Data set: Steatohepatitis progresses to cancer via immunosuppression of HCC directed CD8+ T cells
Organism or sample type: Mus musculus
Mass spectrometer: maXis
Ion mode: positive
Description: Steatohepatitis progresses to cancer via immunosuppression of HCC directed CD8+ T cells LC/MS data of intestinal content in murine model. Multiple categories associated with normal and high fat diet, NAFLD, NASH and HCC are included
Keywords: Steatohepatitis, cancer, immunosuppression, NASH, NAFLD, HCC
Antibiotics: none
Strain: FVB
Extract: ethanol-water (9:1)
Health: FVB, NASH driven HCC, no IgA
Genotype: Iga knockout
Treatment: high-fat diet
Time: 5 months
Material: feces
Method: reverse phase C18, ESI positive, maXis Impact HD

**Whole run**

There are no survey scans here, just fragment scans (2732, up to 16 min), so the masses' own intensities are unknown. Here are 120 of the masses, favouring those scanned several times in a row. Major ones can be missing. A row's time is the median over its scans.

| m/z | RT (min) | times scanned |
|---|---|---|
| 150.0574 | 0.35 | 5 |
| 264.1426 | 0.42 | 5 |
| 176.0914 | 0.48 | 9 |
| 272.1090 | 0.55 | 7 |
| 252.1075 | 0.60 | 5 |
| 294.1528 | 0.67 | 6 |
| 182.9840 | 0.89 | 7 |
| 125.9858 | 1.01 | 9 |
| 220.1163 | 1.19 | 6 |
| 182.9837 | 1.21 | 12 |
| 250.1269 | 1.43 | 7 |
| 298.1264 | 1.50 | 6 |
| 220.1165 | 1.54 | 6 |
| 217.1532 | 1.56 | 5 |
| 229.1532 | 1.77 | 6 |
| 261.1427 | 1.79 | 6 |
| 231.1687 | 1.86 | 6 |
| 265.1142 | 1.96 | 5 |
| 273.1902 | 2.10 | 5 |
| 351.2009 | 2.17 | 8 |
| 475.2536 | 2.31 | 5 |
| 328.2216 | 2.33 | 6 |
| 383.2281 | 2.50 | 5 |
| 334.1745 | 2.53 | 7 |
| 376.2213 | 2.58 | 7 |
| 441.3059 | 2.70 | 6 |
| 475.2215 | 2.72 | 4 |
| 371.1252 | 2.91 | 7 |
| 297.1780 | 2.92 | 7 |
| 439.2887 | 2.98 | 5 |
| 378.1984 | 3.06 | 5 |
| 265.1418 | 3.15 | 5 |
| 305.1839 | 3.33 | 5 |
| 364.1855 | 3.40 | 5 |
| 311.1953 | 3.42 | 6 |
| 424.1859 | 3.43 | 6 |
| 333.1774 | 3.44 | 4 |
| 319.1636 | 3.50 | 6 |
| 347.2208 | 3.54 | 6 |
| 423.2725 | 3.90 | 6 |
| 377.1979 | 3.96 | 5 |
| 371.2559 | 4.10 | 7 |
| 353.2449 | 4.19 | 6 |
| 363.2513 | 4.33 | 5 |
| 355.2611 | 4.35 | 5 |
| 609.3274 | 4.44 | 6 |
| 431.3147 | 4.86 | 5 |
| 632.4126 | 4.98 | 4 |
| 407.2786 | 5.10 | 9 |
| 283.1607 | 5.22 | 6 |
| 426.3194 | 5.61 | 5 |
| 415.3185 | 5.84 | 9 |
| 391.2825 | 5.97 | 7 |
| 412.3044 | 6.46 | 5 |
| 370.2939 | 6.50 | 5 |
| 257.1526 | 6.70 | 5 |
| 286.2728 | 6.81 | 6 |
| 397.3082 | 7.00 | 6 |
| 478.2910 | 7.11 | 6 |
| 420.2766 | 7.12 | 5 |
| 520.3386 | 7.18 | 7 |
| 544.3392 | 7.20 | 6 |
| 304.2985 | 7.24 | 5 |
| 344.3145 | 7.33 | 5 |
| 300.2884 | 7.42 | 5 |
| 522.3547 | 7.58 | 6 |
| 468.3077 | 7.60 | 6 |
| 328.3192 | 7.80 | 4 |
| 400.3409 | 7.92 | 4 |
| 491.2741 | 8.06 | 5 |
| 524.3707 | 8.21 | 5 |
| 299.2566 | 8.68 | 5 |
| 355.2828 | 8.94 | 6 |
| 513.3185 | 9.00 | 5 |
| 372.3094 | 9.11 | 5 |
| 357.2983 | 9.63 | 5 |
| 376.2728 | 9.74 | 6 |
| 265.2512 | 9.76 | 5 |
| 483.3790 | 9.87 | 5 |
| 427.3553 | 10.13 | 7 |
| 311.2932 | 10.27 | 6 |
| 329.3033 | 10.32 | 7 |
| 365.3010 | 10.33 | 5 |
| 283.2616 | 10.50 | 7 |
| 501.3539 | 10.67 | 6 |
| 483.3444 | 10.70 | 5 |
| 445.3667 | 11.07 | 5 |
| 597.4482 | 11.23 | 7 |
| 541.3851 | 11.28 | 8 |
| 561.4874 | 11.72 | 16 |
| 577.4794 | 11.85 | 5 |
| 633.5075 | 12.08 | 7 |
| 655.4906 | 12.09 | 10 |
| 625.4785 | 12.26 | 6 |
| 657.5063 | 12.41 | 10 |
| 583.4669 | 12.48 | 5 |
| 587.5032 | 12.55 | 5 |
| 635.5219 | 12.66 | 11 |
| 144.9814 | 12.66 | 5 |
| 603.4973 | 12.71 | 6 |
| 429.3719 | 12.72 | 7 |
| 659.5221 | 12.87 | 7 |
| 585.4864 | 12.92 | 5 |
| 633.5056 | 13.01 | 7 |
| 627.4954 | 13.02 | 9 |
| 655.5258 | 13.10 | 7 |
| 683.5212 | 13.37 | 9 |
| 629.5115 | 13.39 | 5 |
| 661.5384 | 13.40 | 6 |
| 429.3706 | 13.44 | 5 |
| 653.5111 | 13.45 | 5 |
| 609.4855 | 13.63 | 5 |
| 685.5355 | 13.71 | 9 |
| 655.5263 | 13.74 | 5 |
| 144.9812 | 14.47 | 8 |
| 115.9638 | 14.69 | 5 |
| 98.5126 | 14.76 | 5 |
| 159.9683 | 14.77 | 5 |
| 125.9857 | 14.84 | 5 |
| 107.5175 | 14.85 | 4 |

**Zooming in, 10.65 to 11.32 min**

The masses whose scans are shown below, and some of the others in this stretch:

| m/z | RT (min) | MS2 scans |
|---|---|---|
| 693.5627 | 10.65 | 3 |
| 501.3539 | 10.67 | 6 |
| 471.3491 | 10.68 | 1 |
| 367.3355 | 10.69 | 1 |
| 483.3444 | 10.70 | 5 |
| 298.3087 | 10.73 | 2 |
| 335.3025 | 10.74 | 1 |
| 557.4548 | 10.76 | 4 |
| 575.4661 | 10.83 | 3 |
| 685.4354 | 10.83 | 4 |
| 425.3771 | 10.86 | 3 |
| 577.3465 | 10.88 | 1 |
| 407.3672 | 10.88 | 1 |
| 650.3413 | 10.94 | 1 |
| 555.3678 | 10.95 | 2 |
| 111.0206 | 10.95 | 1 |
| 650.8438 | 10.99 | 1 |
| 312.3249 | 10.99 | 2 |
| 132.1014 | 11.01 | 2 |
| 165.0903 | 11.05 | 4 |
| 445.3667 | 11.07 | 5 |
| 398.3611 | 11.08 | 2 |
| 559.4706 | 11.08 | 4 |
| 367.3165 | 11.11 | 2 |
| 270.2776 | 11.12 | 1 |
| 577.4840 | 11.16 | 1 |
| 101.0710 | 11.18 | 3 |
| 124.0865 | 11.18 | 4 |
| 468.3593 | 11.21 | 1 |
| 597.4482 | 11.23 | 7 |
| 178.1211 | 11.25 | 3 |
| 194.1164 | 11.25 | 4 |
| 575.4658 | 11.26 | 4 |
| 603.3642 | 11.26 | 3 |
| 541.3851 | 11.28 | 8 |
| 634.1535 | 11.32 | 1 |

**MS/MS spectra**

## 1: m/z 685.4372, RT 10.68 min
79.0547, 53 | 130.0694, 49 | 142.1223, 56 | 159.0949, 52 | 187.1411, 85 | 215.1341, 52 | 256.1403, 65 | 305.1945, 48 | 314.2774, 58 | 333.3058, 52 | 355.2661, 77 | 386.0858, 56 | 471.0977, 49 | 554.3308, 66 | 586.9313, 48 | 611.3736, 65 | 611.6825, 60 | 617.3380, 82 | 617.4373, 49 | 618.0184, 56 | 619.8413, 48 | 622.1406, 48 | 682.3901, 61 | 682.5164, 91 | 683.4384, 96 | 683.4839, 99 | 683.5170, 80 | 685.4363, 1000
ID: Best ion formula, uncertain: C42H63NaO4P+. This ion alone may not settle the call.

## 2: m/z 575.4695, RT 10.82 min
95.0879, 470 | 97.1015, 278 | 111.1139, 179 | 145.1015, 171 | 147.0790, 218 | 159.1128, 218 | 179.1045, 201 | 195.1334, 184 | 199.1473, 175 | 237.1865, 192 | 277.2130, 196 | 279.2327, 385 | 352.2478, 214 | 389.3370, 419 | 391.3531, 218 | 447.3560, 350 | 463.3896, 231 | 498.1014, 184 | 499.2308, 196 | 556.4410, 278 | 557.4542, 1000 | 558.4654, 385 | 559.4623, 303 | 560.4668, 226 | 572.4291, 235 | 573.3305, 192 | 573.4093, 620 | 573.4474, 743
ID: Best ion formula, uncertain: C36H63O5+. This scan alone may not settle the call.

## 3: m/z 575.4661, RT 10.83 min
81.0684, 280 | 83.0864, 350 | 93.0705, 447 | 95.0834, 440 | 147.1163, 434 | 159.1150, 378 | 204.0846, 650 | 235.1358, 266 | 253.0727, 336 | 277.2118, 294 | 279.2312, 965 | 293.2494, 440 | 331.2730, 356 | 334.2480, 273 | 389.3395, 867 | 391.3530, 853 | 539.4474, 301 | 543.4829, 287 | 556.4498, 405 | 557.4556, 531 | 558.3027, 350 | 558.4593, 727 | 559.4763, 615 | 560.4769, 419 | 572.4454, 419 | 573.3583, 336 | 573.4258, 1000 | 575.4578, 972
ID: Best ion formula, uncertain: C36H63O5+. This scan alone may not settle the call.
Annotated peaks: m/z 81.0684 C6H9+; m/z 83.0864 C6H11+; m/z 93.0705 C7H9+; m/z 95.0834 C7H11+; m/z 147.1163 C11H15+; m/z 159.1150 C12H15+; m/z 277.2118 C18H29O2+; m/z 279.2312 C18H31O2+; m/z 389.3395 C26H45O2+; m/z 391.3530 C26H47O2+; m/z 539.4474 C36H59O3+ (2 H2O lost); m/z 557.4556 C36H61O4+ (H2O lost); m/z 575.4578 precursor

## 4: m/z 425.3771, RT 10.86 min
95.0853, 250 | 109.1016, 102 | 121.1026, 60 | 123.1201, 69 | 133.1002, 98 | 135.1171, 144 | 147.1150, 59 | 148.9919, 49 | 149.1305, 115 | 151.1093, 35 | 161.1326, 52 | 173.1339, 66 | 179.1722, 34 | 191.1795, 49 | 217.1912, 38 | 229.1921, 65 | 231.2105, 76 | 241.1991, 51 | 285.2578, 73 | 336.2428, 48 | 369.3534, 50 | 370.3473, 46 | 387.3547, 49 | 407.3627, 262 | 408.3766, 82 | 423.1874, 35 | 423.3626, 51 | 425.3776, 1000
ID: The ion is C30H49O+.
Annotated peaks: m/z 95.0853 C7H11+; m/z 109.1016 C8H13+; m/z 133.1002 C10H13+; m/z 135.1171 C10H15+; m/z 147.1150 C11H15+; m/z 149.1305 C11H17+; m/z 151.1093 C10H15O+; m/z 161.1326 C12H17+; m/z 191.1795 C14H23+; m/z 229.1921 C17H25+; m/z 231.2105 C17H27+; m/z 285.2578 C21H33+; m/z 369.3534 C27H45+ (C3H4O lost); m/z 407.3627 C30H47+ (H2O lost); m/z 425.3776 precursor

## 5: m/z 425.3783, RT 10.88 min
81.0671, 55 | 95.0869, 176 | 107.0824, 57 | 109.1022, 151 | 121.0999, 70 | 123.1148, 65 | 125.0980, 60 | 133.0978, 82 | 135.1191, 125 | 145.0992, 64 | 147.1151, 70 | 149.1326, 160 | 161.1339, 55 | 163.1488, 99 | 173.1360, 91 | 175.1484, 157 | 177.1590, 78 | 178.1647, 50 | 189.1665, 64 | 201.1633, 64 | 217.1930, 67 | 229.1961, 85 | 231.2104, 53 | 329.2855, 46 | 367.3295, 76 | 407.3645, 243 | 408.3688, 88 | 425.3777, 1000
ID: The ion is C30H49O+.
Annotated peaks: m/z 109.1022 C8H13+; m/z 121.0999 C9H13+; m/z 123.1148 C9H15+; m/z 145.0992 C11H13+; m/z 147.1151 C11H15+; m/z 149.1326 C11H17+; m/z 163.1488 C12H19+; m/z 175.1484 C13H19+; m/z 201.1633 C15H21+; m/z 217.1930 C16H25+; m/z 229.1961 C17H25+; m/z 231.2104 C17H27+; m/z 329.2855 C23H37O+ (C7H12 lost); m/z 407.3645 C30H47+ (H2O lost); m/z 425.3777 precursor
Ranked candidates: 0.07 Lupenone, C=C(C)C1CCC2(C)CCC3(C)C(CCC4C5(C)CCC(=O)C(C)(C)C5CCC43C)C12 as [M+H]+; 0.03 Protopanaxadiol, CC(C)=CCCC(C)(O)C1CCC2(C)C1C(O)CC1C3(C)CCC(O)C(C)(C)C3CCC12C as [M+H-2H2O]+; 0.90 none of these

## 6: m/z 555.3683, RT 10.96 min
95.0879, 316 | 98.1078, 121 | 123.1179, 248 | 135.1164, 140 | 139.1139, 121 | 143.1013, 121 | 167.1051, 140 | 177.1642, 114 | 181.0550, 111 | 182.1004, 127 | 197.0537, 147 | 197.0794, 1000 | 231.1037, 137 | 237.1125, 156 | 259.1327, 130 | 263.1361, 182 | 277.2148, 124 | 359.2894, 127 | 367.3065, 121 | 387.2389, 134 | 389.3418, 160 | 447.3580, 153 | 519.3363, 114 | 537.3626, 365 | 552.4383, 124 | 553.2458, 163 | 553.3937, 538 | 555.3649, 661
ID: Best ion formula, uncertain: C34H51O6+. This scan alone may not settle the call.

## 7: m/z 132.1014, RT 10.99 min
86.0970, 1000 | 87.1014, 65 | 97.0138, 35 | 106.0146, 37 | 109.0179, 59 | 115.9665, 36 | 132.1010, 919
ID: C6H14NO2+; most likely C6H13NO2 as [M+H]+. No structure assigned. Class: Carboxylic acids and derivatives. This scan alone may not settle the call.
Annotated peaks: m/z 86.0970 C5H12N+ (CH2O2 lost); m/z 132.1010 precursor
Ranked candidates for C6H13NO2 [M+H]+: 0.47 Leucine, CC(C)CC(N)C(=O)O; 0.06 Isoleucine, CCC(C)C(N)C(=O)O; 0.47 none of these

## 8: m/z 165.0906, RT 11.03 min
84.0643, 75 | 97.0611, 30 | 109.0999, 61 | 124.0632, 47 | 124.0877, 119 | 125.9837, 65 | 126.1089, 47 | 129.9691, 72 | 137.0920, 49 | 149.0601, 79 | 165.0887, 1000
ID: Best ion formula, uncertain: C10H13O2+.

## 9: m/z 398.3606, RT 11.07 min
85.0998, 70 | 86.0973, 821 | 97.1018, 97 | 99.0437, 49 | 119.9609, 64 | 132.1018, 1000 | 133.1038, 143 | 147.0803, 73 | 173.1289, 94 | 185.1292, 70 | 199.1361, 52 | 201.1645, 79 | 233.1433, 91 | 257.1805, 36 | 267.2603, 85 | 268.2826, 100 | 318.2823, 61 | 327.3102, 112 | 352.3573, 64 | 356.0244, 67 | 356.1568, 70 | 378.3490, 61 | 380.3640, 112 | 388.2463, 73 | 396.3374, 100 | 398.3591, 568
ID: C24H48NO3+; most likely C24H47NO3 as [M+H]+. No structure assigned. Class: Carboxylic acids and derivatives.
Annotated peaks: m/z 85.0998 C6H13+; m/z 86.0973 C5H12N+; m/z 97.1018 C7H13+; m/z 99.0437 C5H7O2+; m/z 132.1018 C6H14NO2+; m/z 147.0803 C10H11O+; m/z 201.1645 C15H21+; m/z 352.3573 C23H46NO+ (CH2O2 lost); m/z 398.3591 precursor
Ranked candidates for C24H47NO3 [M+H]+: 0.34 4-methyl-2-(octadecanoylamino)pentanoic acid, CCCCCCCCCCCCCCCCCC(=O)NC(CC(C)C)C(=O)O; 0.05 3-methyl-2-(octadecanoylamino)pentanoic acid, CCCCCCCCCCCCCCCCCC(=O)NC(C(=O)O)C(C)CC; 0.61 none of these

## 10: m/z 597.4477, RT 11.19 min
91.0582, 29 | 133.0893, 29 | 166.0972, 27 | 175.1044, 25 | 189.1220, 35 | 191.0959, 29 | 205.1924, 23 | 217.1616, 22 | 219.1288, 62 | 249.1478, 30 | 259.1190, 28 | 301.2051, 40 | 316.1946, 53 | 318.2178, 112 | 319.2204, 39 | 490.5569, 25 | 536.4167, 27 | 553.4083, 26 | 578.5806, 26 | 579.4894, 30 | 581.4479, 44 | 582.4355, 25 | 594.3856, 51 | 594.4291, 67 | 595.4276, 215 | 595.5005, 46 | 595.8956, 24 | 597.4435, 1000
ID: Best ion formula, uncertain: C38H61O5+. This scan alone may not settle the call.

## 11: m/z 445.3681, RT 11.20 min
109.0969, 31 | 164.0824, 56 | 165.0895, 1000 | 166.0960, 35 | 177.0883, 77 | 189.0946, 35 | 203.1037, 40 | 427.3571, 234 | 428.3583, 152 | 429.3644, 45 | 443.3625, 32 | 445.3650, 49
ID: The ion is C29H49O3+. This scan alone may not settle the call.
Annotated peaks: m/z 165.0895 C10H13O2+; m/z 177.0883 C11H13O2+; m/z 427.3571 C29H47O2+ (H2O lost); m/z 445.3650 precursor

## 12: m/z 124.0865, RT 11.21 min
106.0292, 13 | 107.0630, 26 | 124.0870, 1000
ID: Best ion formula, uncertain: C6H10N3+. This scan alone may not settle the call.

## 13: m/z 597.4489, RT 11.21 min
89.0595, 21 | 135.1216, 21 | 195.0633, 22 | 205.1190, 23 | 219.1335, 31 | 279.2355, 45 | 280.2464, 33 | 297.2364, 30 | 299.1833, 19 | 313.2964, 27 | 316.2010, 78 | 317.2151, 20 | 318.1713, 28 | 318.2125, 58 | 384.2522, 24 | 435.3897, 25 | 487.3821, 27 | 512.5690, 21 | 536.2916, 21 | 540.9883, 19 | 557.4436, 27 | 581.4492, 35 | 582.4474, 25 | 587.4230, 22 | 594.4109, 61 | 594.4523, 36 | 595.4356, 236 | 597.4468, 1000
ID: Best ion formula, uncertain: C38H61O5+. This scan alone may not settle the call.

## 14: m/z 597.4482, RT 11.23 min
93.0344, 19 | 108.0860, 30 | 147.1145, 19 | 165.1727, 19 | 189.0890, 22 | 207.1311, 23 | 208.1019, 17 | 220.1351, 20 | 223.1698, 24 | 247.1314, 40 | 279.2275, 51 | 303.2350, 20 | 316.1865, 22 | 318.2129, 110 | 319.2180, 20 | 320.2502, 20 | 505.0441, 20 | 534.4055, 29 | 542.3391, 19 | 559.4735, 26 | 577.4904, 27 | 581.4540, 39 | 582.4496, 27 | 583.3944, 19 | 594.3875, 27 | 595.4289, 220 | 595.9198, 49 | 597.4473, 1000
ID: Best ion formula, uncertain: C38H61O5+. This scan alone may not settle the call.

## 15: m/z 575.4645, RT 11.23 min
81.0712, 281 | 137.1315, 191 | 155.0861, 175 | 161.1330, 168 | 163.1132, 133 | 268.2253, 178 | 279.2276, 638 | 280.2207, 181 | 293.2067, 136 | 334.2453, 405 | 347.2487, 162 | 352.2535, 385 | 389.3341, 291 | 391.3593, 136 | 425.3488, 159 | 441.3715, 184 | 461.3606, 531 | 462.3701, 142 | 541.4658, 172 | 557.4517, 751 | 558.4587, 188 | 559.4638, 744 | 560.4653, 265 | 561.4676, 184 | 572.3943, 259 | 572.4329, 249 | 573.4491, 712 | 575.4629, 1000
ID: Best ion formula, uncertain: C36H63O5+. This scan alone may not settle the call.

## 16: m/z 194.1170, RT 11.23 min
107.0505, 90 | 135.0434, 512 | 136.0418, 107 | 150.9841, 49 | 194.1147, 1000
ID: The ion is C11H16NO2+.
Annotated peaks: m/z 135.0434 C8H7O2+ (C3H9N lost); m/z 194.1147 precursor

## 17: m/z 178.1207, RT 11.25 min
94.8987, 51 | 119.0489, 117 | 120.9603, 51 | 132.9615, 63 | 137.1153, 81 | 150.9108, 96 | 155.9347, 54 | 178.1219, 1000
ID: The ion is C11H16NO+. This scan alone may not settle the call.

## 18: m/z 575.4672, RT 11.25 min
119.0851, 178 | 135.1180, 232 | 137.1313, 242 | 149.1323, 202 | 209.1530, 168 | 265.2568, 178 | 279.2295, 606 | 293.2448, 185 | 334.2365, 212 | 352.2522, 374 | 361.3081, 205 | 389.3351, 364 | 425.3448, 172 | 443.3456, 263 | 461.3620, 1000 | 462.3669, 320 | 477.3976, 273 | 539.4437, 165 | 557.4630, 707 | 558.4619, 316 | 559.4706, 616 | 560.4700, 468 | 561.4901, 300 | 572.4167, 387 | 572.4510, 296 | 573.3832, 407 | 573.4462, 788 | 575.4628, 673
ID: Best ion formula, uncertain: C36H63O5+. This scan alone may not settle the call.

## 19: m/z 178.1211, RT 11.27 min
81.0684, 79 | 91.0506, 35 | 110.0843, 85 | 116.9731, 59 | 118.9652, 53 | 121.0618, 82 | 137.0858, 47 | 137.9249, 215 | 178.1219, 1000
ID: Best ion formula, uncertain: C11H16NO+. This scan alone may not settle the call.

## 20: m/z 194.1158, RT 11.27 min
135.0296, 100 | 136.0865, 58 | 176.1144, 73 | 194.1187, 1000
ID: Best ion formula, uncertain: C11H16NO2+. This scan alone may not settle the call.

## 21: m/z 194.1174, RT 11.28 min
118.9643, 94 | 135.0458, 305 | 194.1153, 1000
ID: The ion is C11H16NO2+. This scan alone may not settle the call.

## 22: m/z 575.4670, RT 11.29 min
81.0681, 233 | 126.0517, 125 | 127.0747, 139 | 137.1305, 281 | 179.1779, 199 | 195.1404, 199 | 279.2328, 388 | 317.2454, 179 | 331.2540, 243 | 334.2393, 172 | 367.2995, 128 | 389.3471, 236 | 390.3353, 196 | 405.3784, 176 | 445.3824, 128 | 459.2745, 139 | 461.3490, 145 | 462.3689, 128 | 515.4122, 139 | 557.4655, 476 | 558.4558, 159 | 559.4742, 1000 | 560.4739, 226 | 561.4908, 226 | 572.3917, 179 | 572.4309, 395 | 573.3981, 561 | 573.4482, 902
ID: Best ion formula, uncertain: C36H63O5+. This scan alone may not settle the call.

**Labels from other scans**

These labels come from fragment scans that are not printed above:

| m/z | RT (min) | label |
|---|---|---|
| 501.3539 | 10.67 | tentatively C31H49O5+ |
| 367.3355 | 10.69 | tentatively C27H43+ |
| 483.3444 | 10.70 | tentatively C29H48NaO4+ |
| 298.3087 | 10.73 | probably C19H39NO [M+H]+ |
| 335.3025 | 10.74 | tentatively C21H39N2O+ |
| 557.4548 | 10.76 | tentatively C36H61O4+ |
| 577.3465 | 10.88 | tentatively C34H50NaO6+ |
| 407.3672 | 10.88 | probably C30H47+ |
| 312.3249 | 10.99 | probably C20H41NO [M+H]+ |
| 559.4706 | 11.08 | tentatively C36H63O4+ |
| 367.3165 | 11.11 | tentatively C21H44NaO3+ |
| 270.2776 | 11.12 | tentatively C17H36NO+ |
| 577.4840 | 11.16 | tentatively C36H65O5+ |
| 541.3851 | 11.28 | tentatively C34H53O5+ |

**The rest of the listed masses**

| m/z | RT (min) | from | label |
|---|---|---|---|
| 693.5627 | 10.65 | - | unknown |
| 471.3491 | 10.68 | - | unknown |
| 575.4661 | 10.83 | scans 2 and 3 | tentatively C36H63O5+ |
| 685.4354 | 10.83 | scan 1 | tentatively C42H63NaO4P+ |
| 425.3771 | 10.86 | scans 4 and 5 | C30H49O+ |
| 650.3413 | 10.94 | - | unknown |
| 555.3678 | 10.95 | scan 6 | tentatively C34H51O6+ |
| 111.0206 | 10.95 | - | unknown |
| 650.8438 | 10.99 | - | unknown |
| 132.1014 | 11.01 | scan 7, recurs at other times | probably C6H13NO2 [M+H]+ (perhaps background, or a peak's tail) |
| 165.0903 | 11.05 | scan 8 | tentatively C10H13O2+ |
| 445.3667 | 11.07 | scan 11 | probably C29H49O3+ |
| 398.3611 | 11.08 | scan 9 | probably C24H47NO3 [M+H]+ |
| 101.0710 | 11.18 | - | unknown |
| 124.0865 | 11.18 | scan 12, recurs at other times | tentatively C6H10N3+ (perhaps background, or a peak's tail) |
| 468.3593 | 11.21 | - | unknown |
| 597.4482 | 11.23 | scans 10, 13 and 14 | tentatively C38H61O5+ |
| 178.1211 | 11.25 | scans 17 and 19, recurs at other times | probably C11H16NO+ (perhaps background, or a peak's tail) |
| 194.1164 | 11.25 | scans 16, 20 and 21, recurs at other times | C11H16NO2+ (perhaps background, or a peak's tail) |
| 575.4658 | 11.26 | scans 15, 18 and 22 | tentatively C36H63O5+ |
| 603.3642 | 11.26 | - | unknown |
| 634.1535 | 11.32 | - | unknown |